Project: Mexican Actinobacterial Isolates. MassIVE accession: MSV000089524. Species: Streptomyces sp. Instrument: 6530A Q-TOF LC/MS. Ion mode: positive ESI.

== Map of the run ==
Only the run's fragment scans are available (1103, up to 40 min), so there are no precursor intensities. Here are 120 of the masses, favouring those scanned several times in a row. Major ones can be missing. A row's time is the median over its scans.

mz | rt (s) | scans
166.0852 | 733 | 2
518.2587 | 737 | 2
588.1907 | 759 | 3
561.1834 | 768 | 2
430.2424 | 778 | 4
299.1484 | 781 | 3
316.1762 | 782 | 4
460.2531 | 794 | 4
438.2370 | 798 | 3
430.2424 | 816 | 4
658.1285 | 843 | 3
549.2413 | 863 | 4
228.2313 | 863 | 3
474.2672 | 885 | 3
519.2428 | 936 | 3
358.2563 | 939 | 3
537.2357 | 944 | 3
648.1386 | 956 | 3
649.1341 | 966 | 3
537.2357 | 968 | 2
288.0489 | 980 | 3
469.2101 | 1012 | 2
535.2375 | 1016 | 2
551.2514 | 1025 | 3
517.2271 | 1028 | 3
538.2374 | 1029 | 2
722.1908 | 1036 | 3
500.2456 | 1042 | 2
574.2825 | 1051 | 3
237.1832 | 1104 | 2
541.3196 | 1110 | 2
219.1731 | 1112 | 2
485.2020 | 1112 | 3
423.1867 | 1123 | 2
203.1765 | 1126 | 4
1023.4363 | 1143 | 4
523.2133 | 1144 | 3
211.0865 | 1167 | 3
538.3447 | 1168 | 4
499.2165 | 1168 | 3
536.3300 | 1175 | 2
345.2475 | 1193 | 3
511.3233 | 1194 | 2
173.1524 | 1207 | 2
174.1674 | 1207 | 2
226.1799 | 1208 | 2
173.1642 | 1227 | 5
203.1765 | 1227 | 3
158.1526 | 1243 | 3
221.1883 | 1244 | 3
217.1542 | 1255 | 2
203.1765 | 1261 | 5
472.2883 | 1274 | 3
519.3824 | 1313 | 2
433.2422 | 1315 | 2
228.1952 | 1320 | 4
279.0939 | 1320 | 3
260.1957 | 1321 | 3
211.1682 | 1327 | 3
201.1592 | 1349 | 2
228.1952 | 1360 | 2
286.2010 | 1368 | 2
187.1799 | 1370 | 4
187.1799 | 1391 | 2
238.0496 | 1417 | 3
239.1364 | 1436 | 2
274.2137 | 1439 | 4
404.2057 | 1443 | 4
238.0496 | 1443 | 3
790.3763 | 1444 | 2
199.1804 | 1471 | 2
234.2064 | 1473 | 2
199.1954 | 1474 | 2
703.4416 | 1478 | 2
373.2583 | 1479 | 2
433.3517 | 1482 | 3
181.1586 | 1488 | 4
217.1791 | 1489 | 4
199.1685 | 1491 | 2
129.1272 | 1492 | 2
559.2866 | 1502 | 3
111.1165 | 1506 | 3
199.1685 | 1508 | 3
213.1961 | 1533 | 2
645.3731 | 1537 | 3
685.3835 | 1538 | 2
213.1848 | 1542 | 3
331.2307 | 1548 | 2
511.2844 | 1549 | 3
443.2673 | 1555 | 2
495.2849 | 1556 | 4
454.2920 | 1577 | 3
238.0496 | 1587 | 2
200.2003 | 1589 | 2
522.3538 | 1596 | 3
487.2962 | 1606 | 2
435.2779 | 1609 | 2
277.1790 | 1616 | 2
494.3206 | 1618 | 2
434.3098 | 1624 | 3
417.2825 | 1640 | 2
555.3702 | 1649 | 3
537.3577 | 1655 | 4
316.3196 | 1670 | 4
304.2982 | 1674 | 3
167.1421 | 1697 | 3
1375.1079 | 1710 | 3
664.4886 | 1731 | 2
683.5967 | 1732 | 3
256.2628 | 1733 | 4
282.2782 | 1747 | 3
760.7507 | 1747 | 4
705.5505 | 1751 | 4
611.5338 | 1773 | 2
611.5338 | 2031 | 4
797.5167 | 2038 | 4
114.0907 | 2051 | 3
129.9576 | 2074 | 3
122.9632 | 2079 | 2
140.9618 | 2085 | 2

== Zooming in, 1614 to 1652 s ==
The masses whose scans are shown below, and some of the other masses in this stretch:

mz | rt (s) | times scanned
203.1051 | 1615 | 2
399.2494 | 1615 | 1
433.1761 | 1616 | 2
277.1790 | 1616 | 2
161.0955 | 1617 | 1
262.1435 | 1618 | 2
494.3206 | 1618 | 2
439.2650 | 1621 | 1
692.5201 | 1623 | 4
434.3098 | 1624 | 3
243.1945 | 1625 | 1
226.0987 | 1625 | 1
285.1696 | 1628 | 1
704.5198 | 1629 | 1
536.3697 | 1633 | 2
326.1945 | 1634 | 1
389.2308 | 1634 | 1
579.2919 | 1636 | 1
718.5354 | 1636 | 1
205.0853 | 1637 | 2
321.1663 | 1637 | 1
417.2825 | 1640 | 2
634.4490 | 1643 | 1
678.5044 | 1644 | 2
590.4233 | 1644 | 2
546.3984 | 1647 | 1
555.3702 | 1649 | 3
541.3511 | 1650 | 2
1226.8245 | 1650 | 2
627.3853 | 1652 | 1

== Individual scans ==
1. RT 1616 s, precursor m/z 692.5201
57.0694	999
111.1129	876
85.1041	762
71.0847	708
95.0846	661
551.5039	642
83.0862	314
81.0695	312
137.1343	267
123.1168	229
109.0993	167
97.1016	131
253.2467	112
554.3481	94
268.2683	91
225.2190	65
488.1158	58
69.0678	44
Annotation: Fragments are those of a phosphatidylethanolamine. Mass fits PE 32:0, C37H74NO8P, as [M+H]+. Sum composition; the individual chains are not resolved.
Peak formulas, by exact mass: m/z 551.5039 C35H67O4+; m/z 225.2190 C15H29O+; m/z 123.1168 C9H15+; m/z 109.0993 C8H13+; m/z 97.1016 C7H13+; m/z 95.0846 C7H11+; m/z 83.0862 C6H11+; m/z 81.0695 C6H9+; m/z 71.0847 C5H11+; m/z 57.0694 C4H9+

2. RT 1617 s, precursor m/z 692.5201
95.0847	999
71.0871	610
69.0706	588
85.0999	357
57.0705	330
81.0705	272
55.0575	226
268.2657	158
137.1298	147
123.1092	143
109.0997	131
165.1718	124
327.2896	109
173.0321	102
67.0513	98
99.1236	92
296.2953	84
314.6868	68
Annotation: Likely the lipid PE 32:0 (C37H74NO8P, [M+H]+). Estimated probability 0.78.
Peak formulas, by exact mass: m/z 327.2896 C20H39O3+; m/z 296.2953 C19H38NO+; m/z 268.2657 C17H34NO+; m/z 109.0997 C8H13+; m/z 95.0847 C7H11+; m/z 85.0999 C6H13+; m/z 81.0705 C6H9+; m/z 71.0871 C5H11+; m/z 69.0706 C5H9+; m/z 57.0705 C4H9+

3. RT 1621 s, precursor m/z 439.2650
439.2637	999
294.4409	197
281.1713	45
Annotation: Composition C22H40NaO7+; not identified further. This ion alone may not settle the call.

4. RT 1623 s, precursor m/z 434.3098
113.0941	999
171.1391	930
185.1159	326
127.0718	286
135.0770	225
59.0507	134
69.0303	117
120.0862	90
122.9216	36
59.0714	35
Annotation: C22H44NO7+; most likely C22H40O7 as [M+NH4]+. No structure assigned. Estimated probability 0.93.
Peak formulas, by exact mass: m/z 185.1159 C10H17O3+; m/z 171.1391 C10H19O2+; m/z 113.0941 C7H13O+; m/z 59.0507 C3H7O+

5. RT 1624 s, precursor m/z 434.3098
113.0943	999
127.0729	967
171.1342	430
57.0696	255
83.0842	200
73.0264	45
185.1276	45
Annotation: C22H44NO7+; most likely C22H40O7 as [M+NH4]+. No structure assigned. This scan alone may not settle the call. Estimated probability 0.92.
Peak formulas, by exact mass: m/z 113.0943 C7H13O+; m/z 83.0842 C6H11+; m/z 73.0264 C3H5O2+; m/z 57.0696 C4H9+

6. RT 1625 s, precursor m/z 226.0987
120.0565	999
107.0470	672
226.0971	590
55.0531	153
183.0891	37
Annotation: Drometrizole, Cc1ccc(O)c(-n2nc3ccccc3n2)c1; C13H11N3O, [M+H]+. No standard was run. Estimated probability 0.95.
Peak formulas, by exact mass: m/z 226.0971 C13H12N3O+ (precursor); m/z 120.0565 C6H6N3+ (piece *n1nc2ccccc2n1); m/z 55.0531 C4H7+
Candidates for C13H11N3O [M+H]+, with the chance of each: 0.95 Drometrizole, Cc1ccc(O)c(-n2nc3ccccc3n2)c1; 0.05 something else

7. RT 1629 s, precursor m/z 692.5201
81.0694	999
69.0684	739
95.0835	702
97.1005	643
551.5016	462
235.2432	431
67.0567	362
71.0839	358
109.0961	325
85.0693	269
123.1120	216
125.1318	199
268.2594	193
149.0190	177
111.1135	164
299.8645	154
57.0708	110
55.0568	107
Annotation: PE 32:0, C37H74NO8P, [M+H]+; phosphatidylethanolamine by its class-specific fragments.
Peak formulas, by exact mass: m/z 551.5016 C35H67O4+; m/z 235.2432 C17H31+; m/z 125.1318 C9H17+; m/z 97.1005 C7H13+; m/z 95.0835 C7H11+; m/z 81.0694 C6H9+; m/z 71.0839 C5H11+; m/z 69.0684 C5H9+; m/z 57.0708 C4H9+

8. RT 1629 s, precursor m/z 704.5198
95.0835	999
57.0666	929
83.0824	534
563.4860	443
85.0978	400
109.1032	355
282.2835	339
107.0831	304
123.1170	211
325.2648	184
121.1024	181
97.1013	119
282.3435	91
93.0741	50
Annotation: Composition C38H75NO8P+; not identified further. Some main peaks are unassigned, so the spectrum may be mixed.

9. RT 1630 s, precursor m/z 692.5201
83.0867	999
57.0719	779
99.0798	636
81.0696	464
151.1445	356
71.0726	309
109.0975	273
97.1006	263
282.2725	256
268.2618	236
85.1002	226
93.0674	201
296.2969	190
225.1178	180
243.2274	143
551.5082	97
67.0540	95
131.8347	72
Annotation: C37H75NO8P+; most likely C37H74NO8P as [M+H]+. No structure assigned. Estimated probability 0.85. Likely class: Glycerophospholipids.
Peak formulas, by exact mass: m/z 551.5082 C35H67O4+; m/z 296.2969 C19H38NO+; m/z 268.2618 C17H34NO+; m/z 99.0798 C6H11O+; m/z 97.1006 C7H13+; m/z 85.1002 C6H13+; m/z 83.0867 C6H11+; m/z 81.0696 C6H9+; m/z 67.0540 C5H7+

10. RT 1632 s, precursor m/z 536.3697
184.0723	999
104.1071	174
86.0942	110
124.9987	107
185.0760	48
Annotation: [M+H]+ of LPC 19:1, C27H54NO7P (rule-based lipid annotation).
Peak formulas, by exact mass: m/z 184.0723 C5H15NO4P+; m/z 124.9987 C2H6O4P+; m/z 104.1071 C5H14NO+

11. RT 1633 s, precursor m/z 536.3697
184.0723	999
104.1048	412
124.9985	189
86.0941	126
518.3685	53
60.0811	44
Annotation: C27H55NO7P+; most likely C27H54NO7P as [M+H]+. No structure assigned. Estimated probability 0.98. Likely class: Glycerophospholipids.
Peak formulas, by exact mass: m/z 184.0723 C5H15NO4P+; m/z 124.9985 C2H6O4P+; m/z 60.0811 C3H10N+
Candidates for C27H54NO7P [M+H]+, with the chance of each: 0.13 CCCCCCC1CC1CCCCCCCCCC(=O)OCC(O)COP(=O)([O-])OCC[N+](C)(C)C; 0.87 something else

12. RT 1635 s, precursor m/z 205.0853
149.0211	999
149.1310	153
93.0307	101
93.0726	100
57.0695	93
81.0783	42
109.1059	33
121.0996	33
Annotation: Ion formula probably C12H13O3+. Some main peaks are unassigned, so the spectrum may be mixed.

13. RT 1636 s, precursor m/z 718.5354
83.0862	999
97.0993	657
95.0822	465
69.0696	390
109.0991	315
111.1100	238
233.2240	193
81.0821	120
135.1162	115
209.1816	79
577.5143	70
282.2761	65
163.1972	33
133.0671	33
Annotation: Ion formula probably C39H77NO8P+. Estimated probability 0.87. Likely class: Glycerophospholipids.
Peak formulas, by exact mass: m/z 577.5143 C37H69O4+; m/z 282.2761 C18H36NO+; m/z 233.2240 C17H29+; m/z 135.1162 C10H15+; m/z 97.0993 C7H13+; m/z 83.0862 C6H11+; m/z 69.0696 C5H9+

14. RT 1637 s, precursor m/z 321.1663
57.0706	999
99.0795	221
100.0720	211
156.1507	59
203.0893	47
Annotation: Formula candidates: C13H25N2O7+ 0.10. Low-mass fragments fit 57.0706 C4H9+.

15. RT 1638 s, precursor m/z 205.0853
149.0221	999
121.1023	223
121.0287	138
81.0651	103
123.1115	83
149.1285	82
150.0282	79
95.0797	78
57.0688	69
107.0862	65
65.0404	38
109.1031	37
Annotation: Composition C12H13O3+; not identified further. Estimated probability 0.99.
Peak formulas, by exact mass: m/z 149.0221 C8H5O3+; m/z 121.1023 C9H13+; m/z 121.0287 C7H5O2+; m/z 107.0862 C8H11+; m/z 57.0688 C4H9+
Candidates for C12H14O4 [M+H-H2O]+, with the chance of each: 0.39 Monobutyl phthalate, CCCCOC(=O)c1ccccc1C(=O)O; 0.61 something else

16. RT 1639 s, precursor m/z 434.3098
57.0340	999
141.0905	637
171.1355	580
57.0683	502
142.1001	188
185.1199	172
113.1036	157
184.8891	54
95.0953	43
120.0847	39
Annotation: C22H44NO7+; most likely C22H40O7 as [M+NH4]+. No structure assigned. Estimated probability 0.96.
Peak formulas, by exact mass: m/z 141.0905 C8H13O2+; m/z 57.0683 C4H9+; m/z 57.0340 C3H5O+

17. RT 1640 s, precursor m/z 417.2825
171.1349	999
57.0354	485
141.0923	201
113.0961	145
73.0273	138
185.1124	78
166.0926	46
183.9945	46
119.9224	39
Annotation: Ion formula probably C22H41O7+. This ion alone may not settle the call. Some main peaks are unassigned, so the spectrum may be mixed.

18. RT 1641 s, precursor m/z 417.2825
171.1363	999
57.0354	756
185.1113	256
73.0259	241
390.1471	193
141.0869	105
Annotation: Ion formula probably C22H41O7+. This ion alone may not settle the call. Some main peaks are unassigned, so the spectrum may be mixed.

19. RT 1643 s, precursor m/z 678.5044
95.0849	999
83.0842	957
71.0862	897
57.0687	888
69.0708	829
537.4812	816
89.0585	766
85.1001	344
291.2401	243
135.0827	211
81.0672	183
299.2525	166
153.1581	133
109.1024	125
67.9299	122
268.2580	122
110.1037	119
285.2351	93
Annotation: Fragments are those of a phosphatidylethanolamine. Mass fits PE 31:0, C36H72NO8P, as [M+H]+.
Peak formulas, by exact mass: m/z 109.1024 C8H13+; m/z 95.0849 C7H11+; m/z 85.1001 C6H13+; m/z 83.0842 C6H11+; m/z 71.0862 C5H11+; m/z 69.0708 C5H9+; m/z 57.0687 C4H9+

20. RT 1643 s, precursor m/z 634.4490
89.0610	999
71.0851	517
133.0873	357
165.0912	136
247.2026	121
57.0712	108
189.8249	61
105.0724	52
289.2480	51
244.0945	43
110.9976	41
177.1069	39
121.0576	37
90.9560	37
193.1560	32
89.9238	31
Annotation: Formula C33H60O10, ion [M+NH4]+. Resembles Nonoxynol-9 (CCCCCCCCCc1ccc(OCCOCCOCCOCCOCCOCCOCCOCCOCCO)cc1) but not peak for peak; possibly an isomer.
Peak formulas, by exact mass: m/z 247.2026 C17H27O+; m/z 165.0912 C10H13O2+; m/z 133.0873 C6H13O3+; m/z 89.0610 C4H9O2+; m/z 71.0851 C5H11+; m/z 57.0712 C4H9+

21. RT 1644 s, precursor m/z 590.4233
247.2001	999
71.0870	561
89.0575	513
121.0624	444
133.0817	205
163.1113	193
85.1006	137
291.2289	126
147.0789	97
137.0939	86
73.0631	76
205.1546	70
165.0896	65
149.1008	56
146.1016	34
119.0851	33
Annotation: Ion formula probably C31H60NO9+. Some main peaks are unassigned, so the spectrum may be mixed.

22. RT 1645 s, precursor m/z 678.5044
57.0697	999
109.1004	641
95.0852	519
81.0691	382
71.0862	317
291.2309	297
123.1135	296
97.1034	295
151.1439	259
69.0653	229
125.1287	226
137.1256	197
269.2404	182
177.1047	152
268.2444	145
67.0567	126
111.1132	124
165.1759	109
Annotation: Ion formula probably C36H73NO8P+. Estimated probability 0.75. Likely class: Glycerophospholipids.
Peak formulas, by exact mass: m/z 291.2309 C19H31O2+; m/z 109.1004 C8H13+; m/z 95.0852 C7H11+; m/z 81.0691 C6H9+; m/z 71.0862 C5H11+; m/z 57.0697 C4H9+

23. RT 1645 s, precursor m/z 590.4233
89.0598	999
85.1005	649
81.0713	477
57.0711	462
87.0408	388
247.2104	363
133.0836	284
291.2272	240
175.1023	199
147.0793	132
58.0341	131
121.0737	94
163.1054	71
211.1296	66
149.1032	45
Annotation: [M+NH4]+ of C31H56O9, probably CCCCCCCCCc1ccc(OCCOCCOCCOCCOCCOCCOCCOCCO)cc1. Estimated probability 0.70. Likely class: Phenol ethers.
Peak formulas, by exact mass: m/z 147.0793 C10H11O+; m/z 85.1005 C6H13+ (piece *CCCCCC); m/z 81.0713 C6H9+; m/z 57.0711 C4H9+ (piece *CCCC)
Candidates for C31H56O9 [M+NH4]+, with the chance of each: 0.70 CCCCCCCCCc1ccc(OCCOCCOCCOCCOCCOCCOCCOCCO)cc1; 0.30 something else

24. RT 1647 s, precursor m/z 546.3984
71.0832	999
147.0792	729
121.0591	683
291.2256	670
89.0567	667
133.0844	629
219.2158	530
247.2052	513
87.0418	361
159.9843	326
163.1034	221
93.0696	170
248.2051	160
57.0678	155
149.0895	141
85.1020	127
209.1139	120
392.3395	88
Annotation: C29H56NO8+; most likely C29H52O8 as [M+NH4]+. No structure assigned. Some main peaks are unassigned, so the spectrum may be mixed.

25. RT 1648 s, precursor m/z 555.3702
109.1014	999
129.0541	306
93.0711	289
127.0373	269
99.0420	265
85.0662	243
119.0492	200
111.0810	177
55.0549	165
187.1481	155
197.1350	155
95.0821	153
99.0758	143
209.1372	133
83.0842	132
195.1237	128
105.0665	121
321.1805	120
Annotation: Low-mass fragments fit 93.0711 C7H9+, 85.0662 C5H9O+, 83.0842 C6H11+, 55.0549 C4H7+.

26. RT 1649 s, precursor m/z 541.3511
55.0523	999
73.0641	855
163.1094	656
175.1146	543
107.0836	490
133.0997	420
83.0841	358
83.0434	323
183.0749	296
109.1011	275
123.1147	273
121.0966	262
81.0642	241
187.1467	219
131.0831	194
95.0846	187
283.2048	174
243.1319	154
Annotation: Low-mass fragments fit 83.0841 C6H11+, 55.0523 C4H7+.

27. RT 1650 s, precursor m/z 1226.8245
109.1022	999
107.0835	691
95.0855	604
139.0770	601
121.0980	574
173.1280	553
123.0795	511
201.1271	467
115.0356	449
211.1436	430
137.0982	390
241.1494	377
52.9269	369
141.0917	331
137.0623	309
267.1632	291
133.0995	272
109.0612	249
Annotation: Low-mass fragments fit 109.1022 C8H13+.

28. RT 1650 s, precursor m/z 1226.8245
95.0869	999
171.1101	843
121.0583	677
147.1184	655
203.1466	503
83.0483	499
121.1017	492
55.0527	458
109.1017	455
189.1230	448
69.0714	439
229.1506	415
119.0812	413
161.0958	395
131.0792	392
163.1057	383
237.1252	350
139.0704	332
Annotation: Low-mass fragments fit 163.1057 C6H15N2O3+, 121.1017 C9H13+, 109.1017 C8H13+, 95.0869 C7H11+, 69.0714 C5H9+, 55.0527 C4H7+.

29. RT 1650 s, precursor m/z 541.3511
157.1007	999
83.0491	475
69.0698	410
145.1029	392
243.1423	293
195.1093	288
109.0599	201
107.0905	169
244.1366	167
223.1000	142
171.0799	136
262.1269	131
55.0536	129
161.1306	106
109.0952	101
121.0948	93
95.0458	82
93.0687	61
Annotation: Low-mass fragments fit 69.0698 C5H9+, 55.0536 C4H7+.

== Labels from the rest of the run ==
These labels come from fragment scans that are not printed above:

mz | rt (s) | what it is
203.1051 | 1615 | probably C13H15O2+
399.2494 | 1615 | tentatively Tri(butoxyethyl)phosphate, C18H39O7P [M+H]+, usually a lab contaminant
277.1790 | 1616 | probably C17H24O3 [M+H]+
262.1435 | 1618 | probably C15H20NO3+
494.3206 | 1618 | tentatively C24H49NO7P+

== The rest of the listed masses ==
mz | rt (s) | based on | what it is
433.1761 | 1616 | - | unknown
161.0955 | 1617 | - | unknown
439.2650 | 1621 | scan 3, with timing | probably [M+Na]+ of the molecule that gives 434.3098 (C22H40O7)
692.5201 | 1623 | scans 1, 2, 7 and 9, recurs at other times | PE 32:0, C37H74NO8P [M+H]+ (perhaps background, or a peak's tail)
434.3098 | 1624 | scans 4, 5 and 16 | probably C22H40O7 [M+NH4]+
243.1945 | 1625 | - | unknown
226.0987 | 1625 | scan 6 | Drometrizole, C13H11N3O [M+H]+, usually a lab contaminant
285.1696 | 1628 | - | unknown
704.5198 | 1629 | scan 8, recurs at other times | probably C38H75NO8P+ (the spectrum may be mixed) (perhaps background, or a peak's tail)
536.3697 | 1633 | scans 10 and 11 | LPC 19:1, C27H54NO7P [M+H]+
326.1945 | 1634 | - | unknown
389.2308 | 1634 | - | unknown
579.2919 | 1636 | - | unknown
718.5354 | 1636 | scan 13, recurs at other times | tentatively C39H77NO8P+ (perhaps background, or a peak's tail)
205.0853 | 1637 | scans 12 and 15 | tentatively C12H13O3+ (the spectrum may be mixed)
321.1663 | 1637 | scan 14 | unknown
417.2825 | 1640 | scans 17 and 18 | tentatively C22H41O7+ (the spectrum may be mixed)
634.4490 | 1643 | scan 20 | tentatively Nonoxynol-9 or an isomer, C33H60O10 [M+NH4]+, usually a lab contaminant
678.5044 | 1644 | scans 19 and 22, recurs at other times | PE 31:0, C36H72NO8P [M+H]+ (perhaps background, or a peak's tail)
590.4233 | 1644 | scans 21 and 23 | likely CCCCCCCCCc1ccc(OCCOCCOCCOCCOCCOCCOCCOCCO)cc1, C31H56O9 [M+NH4]+, usually a lab contaminant
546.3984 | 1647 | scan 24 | probably C29H52O8 [M+NH4]+ (the spectrum may be mixed)
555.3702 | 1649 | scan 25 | unknown
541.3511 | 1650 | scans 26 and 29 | unknown
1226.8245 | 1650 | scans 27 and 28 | unknown
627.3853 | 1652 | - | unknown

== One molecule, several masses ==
- At 1624 s, 2 masses probably come from one molecule, C22H40O7: 434.3098 [M+NH4]+ and 439.2650 [M+Na]+.